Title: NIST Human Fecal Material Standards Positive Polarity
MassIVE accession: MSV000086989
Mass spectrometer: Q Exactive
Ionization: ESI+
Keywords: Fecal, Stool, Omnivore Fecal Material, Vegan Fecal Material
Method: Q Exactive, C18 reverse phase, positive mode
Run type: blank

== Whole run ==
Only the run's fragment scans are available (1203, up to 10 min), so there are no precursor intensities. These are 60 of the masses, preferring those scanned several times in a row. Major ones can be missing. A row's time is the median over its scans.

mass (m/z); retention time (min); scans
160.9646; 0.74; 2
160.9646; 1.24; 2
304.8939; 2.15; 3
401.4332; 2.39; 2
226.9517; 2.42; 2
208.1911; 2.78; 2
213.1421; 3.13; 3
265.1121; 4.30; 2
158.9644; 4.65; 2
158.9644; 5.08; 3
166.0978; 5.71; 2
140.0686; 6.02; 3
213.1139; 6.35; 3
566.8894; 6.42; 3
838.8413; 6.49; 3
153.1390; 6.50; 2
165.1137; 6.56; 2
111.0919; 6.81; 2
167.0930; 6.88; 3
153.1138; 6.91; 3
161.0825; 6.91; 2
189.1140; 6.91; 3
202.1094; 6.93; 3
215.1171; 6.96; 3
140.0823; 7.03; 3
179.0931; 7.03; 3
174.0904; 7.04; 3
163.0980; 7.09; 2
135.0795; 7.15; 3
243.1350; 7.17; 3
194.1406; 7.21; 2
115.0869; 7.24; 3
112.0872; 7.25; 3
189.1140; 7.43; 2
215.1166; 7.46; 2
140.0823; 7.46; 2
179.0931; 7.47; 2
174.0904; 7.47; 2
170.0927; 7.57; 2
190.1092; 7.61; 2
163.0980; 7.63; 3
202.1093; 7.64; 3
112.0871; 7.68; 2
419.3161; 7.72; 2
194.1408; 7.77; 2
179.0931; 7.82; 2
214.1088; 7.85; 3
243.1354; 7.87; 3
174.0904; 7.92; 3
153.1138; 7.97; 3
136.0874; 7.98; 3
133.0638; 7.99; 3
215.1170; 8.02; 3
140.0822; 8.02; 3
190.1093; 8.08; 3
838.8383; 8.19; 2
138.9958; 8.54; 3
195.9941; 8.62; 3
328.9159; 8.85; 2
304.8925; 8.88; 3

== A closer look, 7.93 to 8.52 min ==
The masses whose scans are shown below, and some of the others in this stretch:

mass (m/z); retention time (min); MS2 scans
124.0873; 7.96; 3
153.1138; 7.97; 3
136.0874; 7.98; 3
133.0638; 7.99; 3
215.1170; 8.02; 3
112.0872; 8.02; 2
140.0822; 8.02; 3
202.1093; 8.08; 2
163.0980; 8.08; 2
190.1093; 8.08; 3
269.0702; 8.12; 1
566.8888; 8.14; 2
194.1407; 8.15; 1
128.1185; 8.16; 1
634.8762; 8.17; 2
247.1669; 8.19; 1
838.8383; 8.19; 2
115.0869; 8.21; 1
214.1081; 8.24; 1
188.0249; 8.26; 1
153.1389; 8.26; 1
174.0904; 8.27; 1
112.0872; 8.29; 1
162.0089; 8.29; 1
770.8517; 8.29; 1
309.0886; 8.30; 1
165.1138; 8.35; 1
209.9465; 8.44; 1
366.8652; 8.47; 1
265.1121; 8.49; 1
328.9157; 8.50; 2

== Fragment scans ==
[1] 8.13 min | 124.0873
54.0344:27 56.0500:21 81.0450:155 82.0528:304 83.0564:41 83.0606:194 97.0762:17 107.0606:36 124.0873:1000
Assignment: Composition C6H10N3+; not identified further. Confidence 1.00.
Peak formulas, by exact mass:
  124.0873: C6H10N3+ precursor
  107.0606: C6H7N2+ (loss of NH3)
  97.0762: C5H9N2+ (loss of HCN)
  83.0606: C4H7N2+ (loss of C2H3N)
  81.0450: C4H5N2+ (loss of C2H5N)
  56.0500: C3H6N+ (loss of C3H4N2)
  54.0344: C3H4N+ (loss of C3H6N2)

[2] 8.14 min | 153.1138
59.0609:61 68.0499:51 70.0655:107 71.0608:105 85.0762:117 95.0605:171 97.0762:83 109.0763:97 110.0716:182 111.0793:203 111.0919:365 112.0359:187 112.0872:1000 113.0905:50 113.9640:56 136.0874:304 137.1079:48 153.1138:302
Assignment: Composition C7H13N4+; not identified further. Confidence 1.00.
Peak formulas, by exact mass:
  153.1138: C7H13N4+ precursor
  136.0874: C7H10N3+ (loss of NH3)
  112.0872: C5H10N3+ (loss of C2H3N)
  111.0919: C6H11N2+ (loss of CH2N2)
  110.0716: C5H8N3+ (loss of C2H5N)
  109.0763: C6H9N2+ (loss of CH4N2)
  97.0762: C5H9N2+ (loss of C2H4N2)
  95.0605: C5H7N2+ (loss of C2H6N2)
  85.0762: C4H9N2+ (loss of C3H4N2)
  71.0608: C3H7N2+ (loss of C4H6N2)
  70.0655: C4H8N+ (loss of C3H5N3)
  68.0499: C4H6N+ (loss of C3H7N3)
  59.0609: C2H7N2+ (loss of C5H6N2)

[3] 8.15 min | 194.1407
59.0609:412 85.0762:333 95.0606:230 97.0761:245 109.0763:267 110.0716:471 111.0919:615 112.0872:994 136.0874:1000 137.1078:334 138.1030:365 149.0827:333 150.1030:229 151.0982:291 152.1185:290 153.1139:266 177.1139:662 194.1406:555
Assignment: Composition C9H16N5+; not identified further. Confidence 0.99.
Peak formulas, by exact mass:
  194.1406: C9H16N5+ precursor
  153.1139: C7H13N4+ (loss of C2H3N)
  152.1185: C8H14N3+ (loss of CH2N2)
  151.0982: C7H11N4+ (loss of C2H5N)
  150.1030: C8H12N3+ (loss of CH4N2)
  149.0827: C7H9N4+ (loss of C2H7N)
  138.1030: C7H12N3+ (loss of C2H4N2)
  137.1078: C8H13N2+ (loss of CH3N3)
  136.0874: C7H10N3+ (loss of C2H6N2)
  112.0872: C5H10N3+ (loss of C4H6N2)
  111.0919: C6H11N2+ (loss of C3H5N3)
  110.0716: C5H8N3+ (loss of C4H8N2)
  109.0763: C6H9N2+ (loss of C3H7N3)
  97.0761: C5H9N2+ (loss of C4H7N3)
  95.0606: C5H7N2+ (loss of C4H9N3)
  85.0762: C4H9N2+
  59.0609: C2H7N2+

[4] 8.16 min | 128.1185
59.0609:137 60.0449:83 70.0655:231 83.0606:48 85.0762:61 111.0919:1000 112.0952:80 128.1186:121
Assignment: Composition C6H14N3+; not identified further. Confidence 1.00.
Candidates for C6H13N3 [M+H]+, with the chance of each:
  2-(2-methyl-4,5-dihydroimidazol-1-yl)ethanamine, CC1=NCCN1CCN 0.10
  not listed 0.90
Peak formulas, by exact mass:
  128.1186: C6H14N3+ precursor
  111.0919: C6H11N2+ (loss of NH3)
  85.0762: C4H9N2+ (loss of C2H5N)
  83.0606: C4H7N2+ (loss of C2H7N)
  70.0655: C4H8N+ (loss of C2H6N2)
  59.0609: C2H7N2+ (loss of C4H7N)

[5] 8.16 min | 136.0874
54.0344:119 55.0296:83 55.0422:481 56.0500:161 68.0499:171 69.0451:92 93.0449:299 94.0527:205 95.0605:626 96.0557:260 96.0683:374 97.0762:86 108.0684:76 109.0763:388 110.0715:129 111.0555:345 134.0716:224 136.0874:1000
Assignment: Composition C7H10N3+; not identified further. Confidence 0.94.
Peak formulas, by exact mass:
  136.0874: C7H10N3+ precursor
  110.0715: C5H8N3+ (loss of C2H2)
  109.0763: C6H9N2+ (loss of HCN)
  108.0684: C6H8N2+•
  97.0762: C5H9N2+ (loss of C2HN)
  96.0557: C4H6N3+ (loss of C3H4)
  95.0605: C5H7N2+ (loss of C2H3N)
  94.0527: C5H6N2+•
  93.0449: C5H5N2+ (loss of C2H5N)
  69.0451: C3H5N2+ (loss of C4H5N)
  68.0499: C4H6N+ (loss of C3H4N2)
  56.0500: C3H6N+ (loss of C4H4N2)
  55.0296: C2H3N2+ (loss of C5H7N)
  54.0344: C3H4N+ (loss of C4H6N2)

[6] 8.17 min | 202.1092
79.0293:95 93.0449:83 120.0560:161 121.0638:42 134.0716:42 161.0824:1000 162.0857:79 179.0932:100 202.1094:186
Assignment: Composition C10H12N5+; not identified further. Confidence 0.99.
Peak formulas, by exact mass:
  202.1094: C10H12N5+ precursor
  161.0824: C8H9N4+ (loss of C2H3N)
  134.0716: C7H8N3+ (loss of C3H4N2)
  120.0560: C6H6N3+ (loss of C4H6N2)
  93.0449: C5H5N2+
  79.0293: C4H3N2+

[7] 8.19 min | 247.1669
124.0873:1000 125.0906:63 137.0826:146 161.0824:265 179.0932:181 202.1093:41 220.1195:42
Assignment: Composition C12H19N6+; not identified further. Confidence 0.97.
Peak formulas, by exact mass:
  202.1093: C10H12N5+ (loss of C2H7N)
  161.0824: C8H9N4+ (loss of C4H10N2)
  137.0826: C6H9N4+
  124.0873: C6H10N3+

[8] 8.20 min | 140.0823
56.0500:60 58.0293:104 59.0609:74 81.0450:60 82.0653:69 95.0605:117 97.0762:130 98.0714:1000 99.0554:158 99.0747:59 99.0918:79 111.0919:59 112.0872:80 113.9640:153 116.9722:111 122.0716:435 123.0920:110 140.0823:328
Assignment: Ion C6H10N3O+, likely [M+H]+ of C6H9N3O; structure open. Confidence 0.84.
Peak formulas, by exact mass:
  140.0823: C6H10N3O+ precursor
  122.0716: C6H8N3+ (loss of H2O)
  112.0872: C5H10N3+ (loss of CO)
  99.0554: C4H7N2O+ (loss of C2H3N)
  98.0714: C4H8N3+ (loss of C2H2O)
  97.0762: C5H9N2+ (loss of HNCO)
  95.0605: C5H7N2+ (loss of CH3NO)
  82.0653: C5H8N+ (loss of CH2N2O)
  81.0450: C4H5N2+ (loss of C2H5NO)
  59.0609: C2H7N2+ (loss of C4H3NO)
  58.0293: C2H4NO+ (loss of C4H6N2)
  56.0500: C3H6N+ (loss of C3H4N2O)

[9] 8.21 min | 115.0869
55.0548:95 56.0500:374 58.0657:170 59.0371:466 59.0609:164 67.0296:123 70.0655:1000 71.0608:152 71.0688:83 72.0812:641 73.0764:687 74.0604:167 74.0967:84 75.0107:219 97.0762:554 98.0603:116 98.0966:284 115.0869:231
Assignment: Ion C5H11N2O+, likely [M+H]+ of C5H10N2O; structure open. Confidence 0.91.
Peak formulas, by exact mass:
  115.0869: C5H11N2O+ precursor
  98.0603: C5H8NO+ (loss of NH3)
  97.0762: C5H9N2+ (loss of H2O)
  74.0604: C3H8NO+ (loss of C2H3N)
  73.0764: C3H9N2+ (loss of C2H2O)
  72.0812: C4H10N+ (loss of HNCO)
  71.0608: C3H7N2+ (loss of C2H4O)
  70.0655: C4H8N+ (loss of CH3NO)
  67.0296: C3H3N2+
  59.0609: C2H7N2+ (loss of C3H4O)
  58.0657: C3H8N+ (loss of C2H3NO)
  56.0500: C3H6N+ (loss of C2H5NO)
  55.0548: C4H7+ (loss of CH4N2O)

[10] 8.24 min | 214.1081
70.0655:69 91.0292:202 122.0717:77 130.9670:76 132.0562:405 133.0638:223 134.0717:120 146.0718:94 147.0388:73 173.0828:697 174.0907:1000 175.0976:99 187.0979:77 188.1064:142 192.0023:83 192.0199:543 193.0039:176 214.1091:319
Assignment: Composition C11H12N5+; not identified further. Confidence 0.96.
Peak formulas, by exact mass:
  214.1091: C11H12N5+ precursor
  188.1064: C10H12N4+•
  187.0979: C10H11N4+ (loss of HCN)
  175.0976: C9H11N4+ (loss of C2HN)
  174.0907: C9H10N4+•
  173.0828: C9H9N4+ (loss of C2H3N)
  146.0718: C8H8N3+ (loss of C3H4N2)
  134.0717: C7H8N3+ (loss of C4H4N2)
  133.0638: C7H7N3+•
  132.0562: C7H6N3+ (loss of C4H6N2)
  122.0717: C6H8N3+ (loss of C5H4N2)
  91.0292: C5H3N2+
  70.0655: C4H8N+

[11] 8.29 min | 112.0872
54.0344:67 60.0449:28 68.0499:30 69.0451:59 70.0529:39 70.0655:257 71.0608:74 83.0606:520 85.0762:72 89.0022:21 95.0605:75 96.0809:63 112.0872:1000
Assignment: Composition C5H10N3+; not identified further. Confidence 1.00.
Peak formulas, by exact mass:
  112.0872: C5H10N3+ precursor
  95.0605: C5H7N2+ (loss of NH3)
  85.0762: C4H9N2+ (loss of HCN)
  83.0606: C4H7N2+ (loss of CH3N)
  71.0608: C3H7N2+ (loss of C2H3N)
  70.0655: C4H8N+ (loss of CH2N2)
  69.0451: C3H5N2+ (loss of C2H5N)
  68.0499: C4H6N+ (loss of CH4N2)
  54.0344: C3H4N+ (loss of C2H6N2)

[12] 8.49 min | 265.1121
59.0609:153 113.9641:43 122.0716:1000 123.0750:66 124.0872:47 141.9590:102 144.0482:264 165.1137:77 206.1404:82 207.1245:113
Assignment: Composition C12H17N4OS+; not identified further. Confidence 1.00. Class: Diazines.
Peak formulas, by exact mass:
  207.1245: C10H15N4O+ (loss of C2H2S)
  165.1137: C8H13N4+ (loss of C4H4OS)
  144.0482: C6H10NOS+
  124.0872: C6H10N3+
  122.0716: C6H8N3+
  59.0609: C2H7N2+

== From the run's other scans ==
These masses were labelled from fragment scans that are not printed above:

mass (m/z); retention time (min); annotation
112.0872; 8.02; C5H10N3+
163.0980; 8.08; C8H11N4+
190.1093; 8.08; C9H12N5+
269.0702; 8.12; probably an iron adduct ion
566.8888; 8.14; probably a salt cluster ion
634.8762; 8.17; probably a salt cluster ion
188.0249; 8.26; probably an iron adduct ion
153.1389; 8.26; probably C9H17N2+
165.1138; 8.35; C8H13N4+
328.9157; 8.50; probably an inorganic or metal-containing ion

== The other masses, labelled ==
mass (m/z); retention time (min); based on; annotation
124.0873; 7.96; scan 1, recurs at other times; C6H10N3+ (perhaps background, or a peak's tail)
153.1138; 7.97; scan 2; C7H13N4+
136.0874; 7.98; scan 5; C7H10N3+
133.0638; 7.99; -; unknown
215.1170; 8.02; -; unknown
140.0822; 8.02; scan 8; probably C6H9N3O [M+H]+
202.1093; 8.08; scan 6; C10H12N5+
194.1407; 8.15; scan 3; C9H16N5+
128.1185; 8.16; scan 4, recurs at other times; C6H14N3+ (perhaps background, or a peak's tail)
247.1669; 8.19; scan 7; C12H19N6+
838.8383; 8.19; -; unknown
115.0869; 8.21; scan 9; probably C5H10N2O [M+H]+
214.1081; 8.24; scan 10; C11H12N5+
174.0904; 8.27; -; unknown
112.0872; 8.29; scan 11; C5H10N3+
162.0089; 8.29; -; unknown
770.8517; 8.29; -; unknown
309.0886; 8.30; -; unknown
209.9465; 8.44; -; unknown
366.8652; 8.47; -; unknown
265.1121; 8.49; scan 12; C12H17N4OS+